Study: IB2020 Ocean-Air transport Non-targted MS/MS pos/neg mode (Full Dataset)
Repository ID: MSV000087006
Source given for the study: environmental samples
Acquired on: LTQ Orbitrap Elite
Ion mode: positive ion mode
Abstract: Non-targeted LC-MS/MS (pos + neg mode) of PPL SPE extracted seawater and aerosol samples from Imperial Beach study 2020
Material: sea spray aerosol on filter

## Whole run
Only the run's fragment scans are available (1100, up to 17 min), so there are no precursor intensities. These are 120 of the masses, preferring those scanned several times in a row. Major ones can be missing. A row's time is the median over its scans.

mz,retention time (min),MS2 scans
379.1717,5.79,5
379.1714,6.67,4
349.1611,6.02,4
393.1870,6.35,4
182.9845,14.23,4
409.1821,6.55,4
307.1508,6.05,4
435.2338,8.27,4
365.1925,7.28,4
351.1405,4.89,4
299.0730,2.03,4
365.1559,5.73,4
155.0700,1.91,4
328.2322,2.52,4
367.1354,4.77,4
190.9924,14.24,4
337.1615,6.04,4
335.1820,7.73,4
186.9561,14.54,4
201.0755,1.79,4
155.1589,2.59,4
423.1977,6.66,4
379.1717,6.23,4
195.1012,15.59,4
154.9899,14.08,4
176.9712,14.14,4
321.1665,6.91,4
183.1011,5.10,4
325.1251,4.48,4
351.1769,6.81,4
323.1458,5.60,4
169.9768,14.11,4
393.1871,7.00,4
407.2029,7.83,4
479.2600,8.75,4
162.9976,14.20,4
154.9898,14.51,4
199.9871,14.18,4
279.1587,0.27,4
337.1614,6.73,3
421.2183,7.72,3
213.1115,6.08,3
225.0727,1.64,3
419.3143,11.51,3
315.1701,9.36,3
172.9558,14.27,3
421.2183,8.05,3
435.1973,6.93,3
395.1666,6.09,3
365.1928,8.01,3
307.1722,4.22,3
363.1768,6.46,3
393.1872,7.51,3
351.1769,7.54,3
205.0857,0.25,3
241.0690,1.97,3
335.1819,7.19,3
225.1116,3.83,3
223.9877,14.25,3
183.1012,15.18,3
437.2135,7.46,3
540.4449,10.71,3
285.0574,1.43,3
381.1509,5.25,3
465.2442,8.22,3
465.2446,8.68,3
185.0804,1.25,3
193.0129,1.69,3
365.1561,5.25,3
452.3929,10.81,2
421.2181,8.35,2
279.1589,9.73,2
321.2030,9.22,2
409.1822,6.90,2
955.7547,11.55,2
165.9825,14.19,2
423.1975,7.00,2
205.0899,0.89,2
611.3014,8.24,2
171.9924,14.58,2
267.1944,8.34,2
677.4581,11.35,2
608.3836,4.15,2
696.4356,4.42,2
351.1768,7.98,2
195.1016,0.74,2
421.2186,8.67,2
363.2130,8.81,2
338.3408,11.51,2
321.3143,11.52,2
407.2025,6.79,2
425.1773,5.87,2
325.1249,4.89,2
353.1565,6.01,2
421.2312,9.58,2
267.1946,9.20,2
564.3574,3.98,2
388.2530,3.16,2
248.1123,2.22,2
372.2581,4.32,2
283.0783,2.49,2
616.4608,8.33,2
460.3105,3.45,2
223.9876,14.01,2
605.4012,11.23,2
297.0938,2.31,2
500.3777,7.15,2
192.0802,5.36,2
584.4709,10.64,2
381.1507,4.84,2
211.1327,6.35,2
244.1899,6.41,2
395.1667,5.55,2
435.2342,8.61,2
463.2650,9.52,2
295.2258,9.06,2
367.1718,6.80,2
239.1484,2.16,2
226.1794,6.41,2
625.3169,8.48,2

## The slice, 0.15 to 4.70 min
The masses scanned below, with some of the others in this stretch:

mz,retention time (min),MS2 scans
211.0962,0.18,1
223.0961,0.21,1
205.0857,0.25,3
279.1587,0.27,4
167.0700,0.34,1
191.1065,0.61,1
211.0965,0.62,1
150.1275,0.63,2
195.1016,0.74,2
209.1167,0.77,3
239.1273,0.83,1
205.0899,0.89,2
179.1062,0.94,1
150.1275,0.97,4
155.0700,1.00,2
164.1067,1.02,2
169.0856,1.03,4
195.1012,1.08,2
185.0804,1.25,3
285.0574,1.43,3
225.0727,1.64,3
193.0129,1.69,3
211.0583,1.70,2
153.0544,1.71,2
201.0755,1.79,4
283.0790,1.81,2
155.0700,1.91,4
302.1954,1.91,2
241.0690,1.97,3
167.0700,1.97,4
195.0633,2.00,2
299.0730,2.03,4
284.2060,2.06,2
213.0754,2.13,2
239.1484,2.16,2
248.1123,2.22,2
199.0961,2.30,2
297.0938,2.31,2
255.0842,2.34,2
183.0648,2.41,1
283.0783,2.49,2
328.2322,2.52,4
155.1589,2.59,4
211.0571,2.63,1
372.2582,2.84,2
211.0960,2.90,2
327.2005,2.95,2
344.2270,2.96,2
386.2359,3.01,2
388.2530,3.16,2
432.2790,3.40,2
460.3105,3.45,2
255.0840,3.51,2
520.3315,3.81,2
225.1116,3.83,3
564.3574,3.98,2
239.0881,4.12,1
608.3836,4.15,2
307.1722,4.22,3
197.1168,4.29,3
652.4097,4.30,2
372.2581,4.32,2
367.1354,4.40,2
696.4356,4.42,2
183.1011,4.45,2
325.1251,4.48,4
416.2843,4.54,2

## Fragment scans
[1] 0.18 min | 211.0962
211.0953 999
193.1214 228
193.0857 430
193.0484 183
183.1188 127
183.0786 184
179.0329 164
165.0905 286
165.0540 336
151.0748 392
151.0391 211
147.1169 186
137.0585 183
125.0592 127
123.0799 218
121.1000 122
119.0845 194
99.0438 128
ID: Likely formula C11H14O4 ([M+H]+, ion C11H15O4+). Estimated probability 0.85.
Structure candidates for C11H14O4 [M+H]+, most likely first: COc1ccc(CCC(=O)O)cc1OC, p=12%; bis(prop-2-enyl) (E)-pent-2-enedioate, C=CCOC(=O)C=CCC(=O)OCC=C, p=4%; other, p=84%
Assigned peaks: 99.0438 = C5H7O2+ (loss of C6H8O2); 119.0845 = C9H11+ (loss of C2H4O4); 121.1000 = C9H13+ (loss of C2H2O4); 123.0799 = C8H11O+ (loss of C3H4O3); 125.0592 = C7H9O2+ (loss of C4H6O2); 137.0585 = C8H9O2+ (loss of C3H6O2); 151.0391 = C8H7O3+ (loss of C3H8O); 151.0748 = C9H11O2+ (loss of C2H4O2); 165.0540 = C9H9O3+ (loss of C2H6O); 165.0905 = C10H13O2+ (loss of CH2O2); 193.0857 = C11H13O3+ (loss of H2O); 211.0953 = precursor

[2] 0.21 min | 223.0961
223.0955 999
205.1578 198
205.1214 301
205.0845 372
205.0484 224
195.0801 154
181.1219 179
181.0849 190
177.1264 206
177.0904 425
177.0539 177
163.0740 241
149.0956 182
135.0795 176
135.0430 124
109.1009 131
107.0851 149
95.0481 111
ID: Ion formula C12H15O4+; adduct and structure open. Estimated probability 1.00.
Assigned peaks: 95.0481 = C6H7O+ (loss of C6H8O3); 107.0851 = C8H11+ (loss of C4H4O4); 109.1009 = C8H13+ (loss of C4H2O4); 135.0430 = C8H7O2+ (loss of C4H8O2); 135.0795 = C9H11O+ (loss of C3H4O3); 149.0956 = C10H13O+ (loss of C2H2O3); 163.0740 = C10H11O2+ (loss of C2H4O2); 177.0539 = C10H9O3+ (loss of C2H6O); 177.0904 = C11H13O2+ (loss of CH2O2); 181.0849 = C10H13O3+ (loss of C2H2O); 205.0845 = C12H13O3+ (loss of H2O); 223.0955 = precursor

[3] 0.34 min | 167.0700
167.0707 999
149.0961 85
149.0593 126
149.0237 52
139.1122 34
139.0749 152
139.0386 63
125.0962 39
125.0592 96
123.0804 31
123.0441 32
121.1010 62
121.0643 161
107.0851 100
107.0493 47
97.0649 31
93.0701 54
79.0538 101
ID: Ion formula C9H11O3+; adduct and structure open. Estimated probability 1.00.
Assigned peaks: 79.0538 = C6H7+ (loss of C3H4O3); 93.0701 = C7H9+ (loss of C2H2O3); 97.0649 = C6H9O+ (loss of C3H2O2); 107.0493 = C7H7O+ (loss of C2H4O2); 121.0643 = C8H9O+ (loss of CH2O2); 123.0441 = C7H7O2+ (loss of C2H4O); 123.0804 = C8H11O+ (loss of CO2); 125.0592 = C7H9O2+ (loss of C2H2O); 139.0386 = C7H7O3+ (loss of C2H4); 139.0749 = C8H11O2+ (loss of CO); 149.0593 = C9H9O2+ (loss of H2O); 167.0707 = precursor

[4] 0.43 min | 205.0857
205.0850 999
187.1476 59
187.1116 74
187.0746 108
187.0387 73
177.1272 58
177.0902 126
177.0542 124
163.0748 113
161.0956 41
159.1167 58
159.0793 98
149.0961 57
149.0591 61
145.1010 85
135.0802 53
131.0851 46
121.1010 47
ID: Ion formula C12H13O3+; adduct and structure open. Estimated probability 0.98.
Assigned peaks: 121.1010 = C9H13+ (loss of C3O3); 131.0851 = C10H11+ (loss of C2H2O3); 135.0802 = C9H11O+ (loss of C3H2O2); 149.0591 = C9H9O2+ (loss of C3H4O); 149.0961 = C10H13O+ (loss of C2O2); 159.0793 = C11H11O+ (loss of CH2O2); 161.0956 = C11H13O+ (loss of CO2); 163.0748 = C10H11O2+ (loss of C2H2O); 177.0542 = C10H9O3+ (loss of C2H4); 177.0902 = C11H13O2+ (loss of CO); 187.0746 = C12H11O2+ (loss of H2O); 205.0850 = precursor

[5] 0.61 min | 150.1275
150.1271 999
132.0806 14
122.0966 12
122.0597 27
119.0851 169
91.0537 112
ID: Ion formula C10H16N+; adduct and structure open. Estimated probability 1.00.
Assigned peaks: 91.0537 = C7H7+ (loss of C3H9N); 119.0851 = C9H11+ (loss of CH5N); 122.0966 = C8H12N+ (loss of C2H4); 150.1271 = precursor

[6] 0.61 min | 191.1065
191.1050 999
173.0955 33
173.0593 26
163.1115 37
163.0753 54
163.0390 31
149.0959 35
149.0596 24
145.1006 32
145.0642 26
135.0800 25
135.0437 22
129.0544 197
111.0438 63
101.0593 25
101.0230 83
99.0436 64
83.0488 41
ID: Ion formula probably C12H15O2+. Estimated probability 0.89.
Structure candidates for C12H14O2 [M+H]+, most likely first: Ligustilide, CCCC=C1OC(=O)C2=C1CCC=C2, p=46%; other, p=54%
Assigned peaks: 83.0488 = C5H7O+ (loss of C7H8O); 99.0436 = C5H7O2+ (loss of C7H8); 101.0593 = C5H9O2+ (loss of C7H6); 111.0438 = C6H7O2+ (loss of C6H8); 135.0437 = C8H7O2+ (loss of C4H8); 135.0800 = C9H11O+ (loss of C3H4O); 145.0642 = C10H9O+ (loss of C2H6O); 145.1006 = C11H13+ (loss of CH2O2); 149.0596 = C9H9O2+ (loss of C3H6); 149.0959 = C10H13O+ (loss of C2H2O); 163.0753 = C10H11O2+ (loss of C2H4); 163.1115 = C11H15O+ (loss of CO); 173.0955 = C12H13O+ (loss of H2O); 191.1050 = precursor

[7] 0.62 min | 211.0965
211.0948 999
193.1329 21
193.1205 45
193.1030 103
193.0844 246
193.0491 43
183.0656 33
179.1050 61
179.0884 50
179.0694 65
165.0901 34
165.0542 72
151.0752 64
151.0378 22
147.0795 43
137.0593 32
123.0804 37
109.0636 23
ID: Ion formula C11H15O4+; adduct and structure open. Estimated probability 0.99.
Assigned peaks: 109.0636 = C7H9O+ (loss of C4H6O3); 123.0804 = C8H11O+ (loss of C3H4O3); 137.0593 = C8H9O2+ (loss of C3H6O2); 147.0795 = C10H11O+ (loss of CH2O2 + H2O); 151.0378 = C8H7O3+ (loss of C3H8O); 151.0752 = C9H11O2+ (loss of C2H4O2); 165.0542 = C9H9O3+ (loss of C2H6O); 165.0901 = C10H13O2+ (loss of CH2O2); 179.0694 = C10H11O3+ (loss of CH4O); 193.0844 = C11H13O3+ (loss of H2O); 211.0948 = precursor

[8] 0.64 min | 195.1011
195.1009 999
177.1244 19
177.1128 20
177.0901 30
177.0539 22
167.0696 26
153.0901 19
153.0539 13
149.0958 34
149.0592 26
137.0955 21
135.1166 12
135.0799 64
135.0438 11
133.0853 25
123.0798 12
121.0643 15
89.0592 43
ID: Ion formula C11H15O3+; adduct and structure open. Estimated probability 0.99.
Assigned peaks: 121.0643 = C8H9O+ (loss of C3H6O2); 123.0798 = C8H11O+ (loss of C3H4O2); 135.0438 = C8H7O2+ (loss of C3H8O); 135.0799 = C9H11O+ (loss of C2H4O2); 137.0955 = C9H13O+ (loss of C2H2O2); 149.0592 = C9H9O2+ (loss of C2H6O); 149.0958 = C10H13O+ (loss of CH2O2); 153.0539 = C8H9O3+ (loss of C3H6); 153.0901 = C9H13O2+ (loss of C2H2O); 167.0696 = C9H11O3+ (loss of C2H4); 177.0901 = C11H13O2+ (loss of H2O); 195.1009 = precursor

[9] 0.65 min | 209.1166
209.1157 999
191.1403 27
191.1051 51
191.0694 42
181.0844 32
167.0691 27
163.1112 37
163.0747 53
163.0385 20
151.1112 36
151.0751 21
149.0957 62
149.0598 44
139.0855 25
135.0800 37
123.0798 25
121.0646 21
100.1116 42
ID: Ion formula C12H17O3+; adduct and structure open. Estimated probability 0.91.
Assigned peaks: 121.0646 = C8H9O+ (loss of C4H8O2); 123.0798 = C8H11O+ (loss of C4H6O2); 135.0800 = C9H11O+ (loss of C3H6O2); 149.0598 = C9H9O2+ (loss of C3H8O); 149.0957 = C10H13O+ (loss of C2H4O2); 151.0751 = C9H11O2+ (loss of C3H6O); 151.1112 = C10H15O+ (loss of C2H2O2); 163.0747 = C10H11O2+ (loss of C2H6O); 163.1112 = C11H15O+ (loss of CH2O2); 167.0691 = C9H11O3+ (loss of C3H6); 181.0844 = C10H13O3+ (loss of C2H4); 191.1051 = C12H15O2+ (loss of H2O); 209.1157 = precursor

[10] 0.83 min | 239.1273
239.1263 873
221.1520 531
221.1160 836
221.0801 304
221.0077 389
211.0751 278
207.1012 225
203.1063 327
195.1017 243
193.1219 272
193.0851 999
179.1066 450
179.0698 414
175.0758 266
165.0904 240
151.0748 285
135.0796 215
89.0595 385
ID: Likely formula C13H18O4 ([M+H]+, ion C13H19O4+). Estimated probability 0.91.
Assigned peaks: 89.0595 = C4H9O2+ (loss of C9H10O2); 135.0796 = C9H11O+ (loss of C4H8O3); 151.0748 = C9H11O2+ (loss of C4H8O2); 165.0904 = C10H13O2+ (loss of C3H6O2); 179.0698 = C10H11O3+ (loss of C3H8O); 179.1066 = C11H15O2+ (loss of C2H4O2); 193.0851 = C11H13O3+ (loss of C2H6O); 193.1219 = C12H17O2+ (loss of CH2O2); 195.1017 = C11H15O3+ (loss of C2H4O); 203.1063 = C13H15O2+ (loss of 2 H2O); 207.1012 = C12H15O3+ (loss of CH4O); 221.1160 = C13H17O3+ (loss of H2O); 239.1263 = precursor

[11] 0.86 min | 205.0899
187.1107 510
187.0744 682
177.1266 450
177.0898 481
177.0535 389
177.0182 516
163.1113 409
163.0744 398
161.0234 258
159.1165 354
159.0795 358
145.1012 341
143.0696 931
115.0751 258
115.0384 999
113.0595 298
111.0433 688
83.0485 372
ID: Fragments with one fitting formula: 159.1165 C12H15+, 143.0696 C7H11O3+, 115.0751 C6H11O2+, 115.0384 C5H7O3+, 113.0595 C6H9O2+.

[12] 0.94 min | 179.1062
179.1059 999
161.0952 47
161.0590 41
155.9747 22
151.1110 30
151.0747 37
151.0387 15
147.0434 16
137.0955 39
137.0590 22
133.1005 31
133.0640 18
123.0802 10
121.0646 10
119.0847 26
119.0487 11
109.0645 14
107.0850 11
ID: Ion formula C11H15O2+; adduct and structure open. Estimated probability 1.00.
Assigned peaks: 107.0850 = C8H11+ (loss of C3H4O2); 109.0645 = C7H9O+ (loss of C4H6O); 119.0487 = C8H7O+ (loss of C3H8O); 119.0847 = C9H11+ (loss of C2H4O2); 121.0646 = C8H9O+ (loss of C3H6O); 123.0802 = C8H11O+ (loss of C3H4O); 133.0640 = C9H9O+ (loss of C2H6O); 133.1005 = C10H13+ (loss of CH2O2); 137.0590 = C8H9O2+ (loss of C3H6); 137.0955 = C9H13O+ (loss of C2H2O); 151.0747 = C9H11O2+ (loss of C2H4); 151.1110 = C10H15O+ (loss of CO); 161.0952 = C11H13O+ (loss of H2O); 179.1059 = precursor

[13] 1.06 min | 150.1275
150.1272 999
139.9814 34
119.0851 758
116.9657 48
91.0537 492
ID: Ion formula C10H16N+; adduct and structure open. Estimated probability 1.00.
Assigned peaks: 91.0537 = C7H7+ (loss of C3H9N); 119.0851 = C9H11+ (loss of CH5N); 150.1272 = precursor

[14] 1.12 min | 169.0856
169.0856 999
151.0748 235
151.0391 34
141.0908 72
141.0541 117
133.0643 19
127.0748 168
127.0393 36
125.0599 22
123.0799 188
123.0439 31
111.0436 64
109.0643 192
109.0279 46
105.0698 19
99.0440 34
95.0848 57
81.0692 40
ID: Likely formula C9H12O3 ([M+H]+, ion C9H13O3+). Estimated probability 0.82.
Structure candidates for C9H12O3 [M+H]+, most likely first: 3-methyl-2-(3-oxobutyl)-2H-furan-5-one, CC(=O)CCC1OC(=O)C=C1C, p=13%; 3,5-dimethyl-5-(2-oxopropyl)furan-2-one, CC(=O)CC1(C)C=C(C)C(=O)O1, p=4%; 8-oxaspiro[4.5]decane-7,9-dione, O=C1CC2(CCCC2)CC(=O)O1, p=3%; other, p=80%
Assigned peaks: 81.0692 = C6H9+ (loss of C3H4O3); 95.0848 = C7H11+ (loss of C2H2O3); 99.0440 = C5H7O2+ (loss of C4H6O); 105.0698 = C8H9+ (loss of CH2O2 + H2O); 109.0279 = C6H5O2+ (loss of C3H8O); 109.0643 = C7H9O+ (loss of C2H4O2); 111.0436 = C6H7O2+ (loss of C3H6O); 123.0439 = C7H7O2+ (loss of C2H6O); 123.0799 = C8H11O+ (loss of CH2O2); 125.0599 = C7H9O2+ (loss of C2H4O); 127.0393 = C6H7O3+ (loss of C3H6); 127.0748 = C7H11O2+ (loss of C2H2O); 133.0643 = C9H9O+ (loss of 2 H2O); 141.0541 = C7H9O3+ (loss of C2H4); 141.0908 = C8H13O2+ (loss of CO); 151.0748 = C9H11O2+ (loss of H2O); 169.0856 = precursor

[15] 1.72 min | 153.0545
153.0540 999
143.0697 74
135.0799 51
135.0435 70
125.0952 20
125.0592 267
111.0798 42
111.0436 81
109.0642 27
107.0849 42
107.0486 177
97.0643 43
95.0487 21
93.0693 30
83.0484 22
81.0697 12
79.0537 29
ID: Ion formula C8H9O3+; adduct and structure open. Estimated probability 1.00.
Assigned peaks: 79.0537 = C6H7+ (loss of C2H2O3); 81.0697 = C6H9+ (loss of C2O3); 83.0484 = C5H7O+ (loss of C3H2O2); 95.0487 = C6H7O+ (loss of C2H2O2); 97.0643 = C6H9O+ (loss of C2O2); 107.0486 = C7H7O+ (loss of CH2O2); 109.0642 = C7H9O+ (loss of CO2); 111.0436 = C6H7O2+ (loss of C2H2O); 125.0592 = C7H9O2+ (loss of CO); 135.0435 = C8H7O2+ (loss of H2O); 153.0540 = precursor

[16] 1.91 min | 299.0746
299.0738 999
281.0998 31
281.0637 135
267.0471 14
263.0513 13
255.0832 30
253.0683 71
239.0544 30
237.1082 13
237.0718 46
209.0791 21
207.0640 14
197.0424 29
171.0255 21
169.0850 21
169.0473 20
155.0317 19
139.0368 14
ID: Likely formula C11H16O8 ([M+Na]+, ion C11H16NaO8+). Estimated probability 0.94.
Assigned peaks: 139.0368 = C5H8NaO3+ (loss of C6H8O5); 155.0317 = C5H8NaO4+ (loss of C6H8O4); 169.0473 = C6H10NaO4+ (loss of C5H6O4); 169.0850 = C9H13O3+ (loss of C2H3NaO5); 171.0255 = C5H8NaO5+ (loss of C6H8O3); 207.0640 = C11H11O4+; 237.0718 = C10H14NaO5+ (loss of CH2O3); 239.0544 = C11H11O6+; 253.0683 = C10H14NaO6+ (loss of CH2O2); 255.0832 = C10H16NaO6+ (loss of CO2); 267.0471 = C10H12NaO7+ (loss of CH4O); 299.0738 = precursor

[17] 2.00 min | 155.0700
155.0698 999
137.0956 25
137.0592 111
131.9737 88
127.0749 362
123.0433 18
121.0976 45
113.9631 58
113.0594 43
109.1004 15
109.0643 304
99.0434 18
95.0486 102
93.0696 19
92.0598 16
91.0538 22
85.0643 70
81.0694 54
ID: Ion formula C8H11O3+; adduct and structure open. Estimated probability 0.99.
Assigned peaks: 81.0694 = C6H9+ (loss of C2H2O3); 85.0643 = C5H9O+ (loss of C3H2O2); 91.0538 = C7H7+ (loss of CH2O2 + H2O); 93.0696 = C7H9+ (loss of CH2O3); 95.0486 = C6H7O+ (loss of C2H4O2); 99.0434 = C5H7O2+ (loss of C3H4O); 109.0643 = C7H9O+ (loss of CH2O2); 113.0594 = C6H9O2+ (loss of C2H2O); 123.0433 = C7H7O2+ (loss of CH4O); 127.0749 = C7H11O2+ (loss of CO); 137.0592 = C8H9O2+ (loss of H2O); 155.0698 = precursor

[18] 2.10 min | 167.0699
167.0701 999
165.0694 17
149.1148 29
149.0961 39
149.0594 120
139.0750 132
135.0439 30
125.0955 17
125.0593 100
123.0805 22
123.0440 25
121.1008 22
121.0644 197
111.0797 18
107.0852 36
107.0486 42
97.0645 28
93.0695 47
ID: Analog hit: 3,4-dihydroxyphenylglycol | OCC(O)c1ccc(O)c(O)c1 | [M+H-H2O]+ | delta +14.0157 | +CH2. That gives C9H11O3+. Most simply one more CH2 (methylated form or homolog), position undetermined. The scaffold is a hypothesis.
Assigned peaks: 93.0695 = C7H9+ (loss of C2H2O3); 97.0645 = C6H9O+ (loss of C3H2O2); 107.0486 = C7H7O+ (loss of C2H4O2); 111.0797 = C7H11O+ (loss of C2O2); 121.0644 = C8H9O+ (loss of CH2O2); 123.0440 = C7H7O2+ (loss of C2H4O); 125.0593 = C7H9O2+ (loss of C2H2O); 135.0439 = C8H7O2+ (loss of CH4O); 139.0750 = C8H11O2+ (loss of CO); 149.0594 = C9H9O2+ (loss of H2O); 167.0701 = precursor

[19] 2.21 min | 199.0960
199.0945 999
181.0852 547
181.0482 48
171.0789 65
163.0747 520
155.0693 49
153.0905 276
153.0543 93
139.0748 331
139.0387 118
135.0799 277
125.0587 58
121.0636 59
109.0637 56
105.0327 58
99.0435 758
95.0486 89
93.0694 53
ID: Likely formula C10H14O4 ([M+H]+, ion C10H15O4+). Estimated probability 0.85.
Structure candidates for C10H14O4 [M+H]+, most likely first: 1-(2-methyl-5-oxooxolan-2-yl)pentane-1,4-dione, CC(=O)CCC(=O)C1(C)CCC(=O)O1, p=20%; other, p=80%
Assigned peaks: 93.0694 = C7H9+ (loss of C3H6O4); 95.0486 = C6H7O+ (loss of C4H8O3); 99.0435 = C5H7O2+ (loss of C5H8O2); 105.0327 = C7H5O+; 109.0637 = C7H9O+ (loss of C3H6O3); 121.0636 = C8H9O+ (loss of C2H6O3); 125.0587 = C7H9O2+ (loss of C3H6O2); 135.0799 = C9H11O+ (loss of CH2O2 + H2O); 139.0387 = C7H7O3+ (loss of C3H8O); 139.0748 = C8H11O2+ (loss of C2H4O2); 153.0543 = C8H9O3+ (loss of C2H6O); 153.0905 = C9H13O2+ (loss of CH2O2); 155.0693 = C8H11O3+ (loss of C2H4O); 163.0747 = C10H11O2+ (loss of 2 H2O); 181.0852 = C10H13O3+ (loss of H2O); 199.0945 = precursor

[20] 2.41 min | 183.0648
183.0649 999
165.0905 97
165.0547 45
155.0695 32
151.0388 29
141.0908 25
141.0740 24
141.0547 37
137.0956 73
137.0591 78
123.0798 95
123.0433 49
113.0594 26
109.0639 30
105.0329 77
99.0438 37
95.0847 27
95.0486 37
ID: Likely formula C9H10O4 ([M+H]+, ion C9H11O4+). Estimated probability 0.71.
Assigned peaks: 95.0486 = C6H7O+ (loss of C3H4O3); 95.0847 = C7H11+ (loss of C2O4); 99.0438 = C5H7O2+ (loss of C4H4O2); 105.0329 = C7H5O+ (loss of C2H6O3); 109.0639 = C7H9O+ (loss of C2H2O3); 113.0594 = C6H9O2+ (loss of C3H2O2); 123.0433 = C7H7O2+ (loss of C2H4O2); 137.0591 = C8H9O2+ (loss of CH2O2); 141.0547 = C7H9O3+ (loss of C2H2O); 151.0388 = C8H7O3+ (loss of CH4O); 155.0695 = C8H11O3+ (loss of CO); 165.0547 = C9H9O3+ (loss of H2O); 183.0649 = precursor

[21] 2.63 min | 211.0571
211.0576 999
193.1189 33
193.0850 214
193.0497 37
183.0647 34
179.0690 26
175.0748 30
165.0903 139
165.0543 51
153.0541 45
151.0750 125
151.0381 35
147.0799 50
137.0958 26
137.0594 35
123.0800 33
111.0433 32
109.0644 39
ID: Fragments with one fitting formula: 109.0644 C7H9O+.

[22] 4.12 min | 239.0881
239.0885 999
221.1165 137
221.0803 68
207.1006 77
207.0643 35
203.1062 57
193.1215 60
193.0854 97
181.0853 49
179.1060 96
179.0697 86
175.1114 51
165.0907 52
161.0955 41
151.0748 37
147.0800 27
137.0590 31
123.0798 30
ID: Ion formula probably C10H16NaO5+. The call may need more than this one scan.

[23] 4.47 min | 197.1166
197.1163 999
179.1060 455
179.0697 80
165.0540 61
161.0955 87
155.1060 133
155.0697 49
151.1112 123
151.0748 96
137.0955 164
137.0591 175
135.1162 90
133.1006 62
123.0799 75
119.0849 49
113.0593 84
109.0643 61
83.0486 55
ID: Ion formula C11H17O3+; adduct and structure open. Estimated probability 1.00.
Assigned peaks: 83.0486 = C5H7O+ (loss of C6H10O2); 109.0643 = C7H9O+ (loss of C4H8O2); 113.0593 = C6H9O2+ (loss of C5H8O); 119.0849 = C9H11+ (loss of C2H6O3); 123.0799 = C8H11O+ (loss of C3H6O2); 133.1006 = C10H13+ (loss of CH2O2 + H2O); 135.1162 = C10H15+ (loss of CH2O3); 137.0591 = C8H9O2+ (loss of C3H8O); 137.0955 = C9H13O+ (loss of C2H4O2); 151.0748 = C9H11O2+ (loss of C2H6O); 151.1112 = C10H15O+ (loss of CH2O2); 155.0697 = C8H11O3+ (loss of C3H6); 155.1060 = C9H15O2+ (loss of C2H2O); 161.0955 = C11H13O+ (loss of 2 H2O); 179.1060 = C11H15O2+ (loss of H2O); 197.1163 = precursor

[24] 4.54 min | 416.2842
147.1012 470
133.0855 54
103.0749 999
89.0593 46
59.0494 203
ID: [M+NH4]+ of C18H38O9, probably COCCOCCOCCOCCOCCOCCOCCOCCOC. Estimated probability 0.78. Likely class: Organooxygen compounds.
Structure candidates for C18H38O9 [M+NH4]+, most likely first: COCCOCCOCCOCCOCCOCCOCCOCCOC, p=78%; other, p=22%
Assigned peaks: 59.0494 = C3H7O+; 89.0593 = C4H9O2+ (piece *COCCOC); 103.0749 = C5H11O2+ (piece *CCOCCOC); 133.0855 = C6H13O3+ (piece *COCCOCCOC); 147.1012 = C7H15O3+ (piece *CCOCCOCCOC)

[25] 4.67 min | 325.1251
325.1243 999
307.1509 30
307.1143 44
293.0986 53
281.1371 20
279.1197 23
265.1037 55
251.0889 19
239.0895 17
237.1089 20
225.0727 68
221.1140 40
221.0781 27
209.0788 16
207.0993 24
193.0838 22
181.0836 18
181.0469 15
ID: Precursor loses H2O to 307.1143, CH4O to 293.0986, CH2O2 to 279.1197, C2H4O2 to 265.1037. Formula candidates: C14H22NaO7+, score 0.73. Top candidate: [M+Na]+ of C14H22O7. If C14H22NaO7+: fragment formulas: 307.1143 C14H20NaO6+, 293.0986 C13H18NaO6+, 279.1197 C13H20NaO5+, 265.1037 C12H18NaO5+, 251.0889 C11H16NaO5+, 239.0895 C12H15O5+, 237.1089 C11H18NaO4+, 225.0727 C9H14NaO5+, 221.1140 C11H18NaO3+, 221.0781 C10H14NaO4+, 207.0993 C10H16NaO3+, 181.0836 C8H14NaO3+, 181.0469 C7H10NaO4+.

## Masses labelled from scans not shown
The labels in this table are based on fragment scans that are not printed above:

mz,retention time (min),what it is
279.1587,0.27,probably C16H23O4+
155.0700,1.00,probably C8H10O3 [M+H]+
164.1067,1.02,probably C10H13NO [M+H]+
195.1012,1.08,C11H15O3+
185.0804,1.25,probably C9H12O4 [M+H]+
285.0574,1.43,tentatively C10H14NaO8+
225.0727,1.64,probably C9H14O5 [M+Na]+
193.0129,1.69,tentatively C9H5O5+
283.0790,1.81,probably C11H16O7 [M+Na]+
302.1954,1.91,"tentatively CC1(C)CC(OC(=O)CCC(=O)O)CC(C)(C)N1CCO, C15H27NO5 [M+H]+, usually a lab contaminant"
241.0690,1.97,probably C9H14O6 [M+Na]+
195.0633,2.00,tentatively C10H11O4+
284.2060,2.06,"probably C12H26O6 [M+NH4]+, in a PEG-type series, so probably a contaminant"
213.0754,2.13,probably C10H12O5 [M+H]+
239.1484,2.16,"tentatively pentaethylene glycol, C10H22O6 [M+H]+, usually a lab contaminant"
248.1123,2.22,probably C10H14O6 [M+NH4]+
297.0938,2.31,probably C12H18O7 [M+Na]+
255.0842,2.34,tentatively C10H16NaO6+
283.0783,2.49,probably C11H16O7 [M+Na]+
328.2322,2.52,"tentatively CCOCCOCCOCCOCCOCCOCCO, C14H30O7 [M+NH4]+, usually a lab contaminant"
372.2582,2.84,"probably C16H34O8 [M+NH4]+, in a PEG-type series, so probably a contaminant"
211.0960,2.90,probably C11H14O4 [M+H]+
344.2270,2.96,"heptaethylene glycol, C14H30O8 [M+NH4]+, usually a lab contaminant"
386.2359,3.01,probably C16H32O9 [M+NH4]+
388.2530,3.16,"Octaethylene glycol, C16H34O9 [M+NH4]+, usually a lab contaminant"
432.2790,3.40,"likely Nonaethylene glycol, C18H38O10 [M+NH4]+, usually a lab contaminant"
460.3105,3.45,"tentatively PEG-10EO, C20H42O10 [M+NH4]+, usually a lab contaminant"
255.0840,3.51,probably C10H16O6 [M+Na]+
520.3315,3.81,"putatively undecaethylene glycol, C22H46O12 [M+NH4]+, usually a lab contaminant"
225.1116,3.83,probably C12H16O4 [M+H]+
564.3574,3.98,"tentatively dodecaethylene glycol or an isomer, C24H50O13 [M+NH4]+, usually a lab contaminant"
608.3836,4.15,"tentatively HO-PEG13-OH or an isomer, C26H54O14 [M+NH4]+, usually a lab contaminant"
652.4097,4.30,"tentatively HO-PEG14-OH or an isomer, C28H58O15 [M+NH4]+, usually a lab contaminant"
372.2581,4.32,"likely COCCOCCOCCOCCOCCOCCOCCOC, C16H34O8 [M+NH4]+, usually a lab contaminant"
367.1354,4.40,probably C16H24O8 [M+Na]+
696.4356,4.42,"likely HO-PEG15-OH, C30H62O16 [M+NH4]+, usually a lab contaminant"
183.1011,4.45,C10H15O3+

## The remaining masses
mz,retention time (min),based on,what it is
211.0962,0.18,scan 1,probably C11H14O4 [M+H]+
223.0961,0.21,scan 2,C12H15O4+
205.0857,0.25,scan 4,C12H13O3+
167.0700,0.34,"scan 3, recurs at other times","C9H11O3+ (perhaps background, or a peak's tail)"
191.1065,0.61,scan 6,tentatively C12H15O2+
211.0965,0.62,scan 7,C11H15O4+
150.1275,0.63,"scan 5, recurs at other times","C10H16N+ (perhaps background, or a peak's tail)"
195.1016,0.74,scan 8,C11H15O3+
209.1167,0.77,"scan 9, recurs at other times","C12H17O3+ (perhaps background, or a peak's tail)"
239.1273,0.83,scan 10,probably C13H18O4 [M+H]+
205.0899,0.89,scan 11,unassigned
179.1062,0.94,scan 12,C11H15O2+
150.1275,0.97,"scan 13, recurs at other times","C10H16N+ (perhaps background, or a peak's tail)"
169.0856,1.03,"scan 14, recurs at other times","probably C9H12O3 [M+H]+ (perhaps background, or a peak's tail)"
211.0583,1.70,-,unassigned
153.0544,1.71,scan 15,C8H9O3+
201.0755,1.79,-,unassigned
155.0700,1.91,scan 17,C8H11O3+
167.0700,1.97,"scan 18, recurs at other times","C9H11O3+ (perhaps background, or a peak's tail)"
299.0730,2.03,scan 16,probably C11H16O8 [M+Na]+
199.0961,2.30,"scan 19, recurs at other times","probably C10H14O4 [M+H]+ (perhaps background, or a peak's tail)"
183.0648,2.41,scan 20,probably C9H10O4 [M+H]+
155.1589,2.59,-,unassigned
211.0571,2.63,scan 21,unassigned
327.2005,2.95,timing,"probably [M+H]+ of the molecule that gives 344.2270 (heptaethylene glycol), usually a lab contaminant"
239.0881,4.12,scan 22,tentatively C10H16NaO5+
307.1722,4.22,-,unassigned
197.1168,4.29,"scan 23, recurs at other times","C11H17O3+ (perhaps background, or a peak's tail)"
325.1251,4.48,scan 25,unassigned
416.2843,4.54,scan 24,"likely COCCOCCOCCOCCOCCOCCOCCOCCOC, C18H38O9 [M+NH4]+, usually a lab contaminant"

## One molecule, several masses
- At 2.96 min, 2 masses probably come from one molecule, heptaethylene glycol (C14H30O8), usually a lab contaminant: 344.2270 [M+NH4]+ and 327.2005 [M+H]+.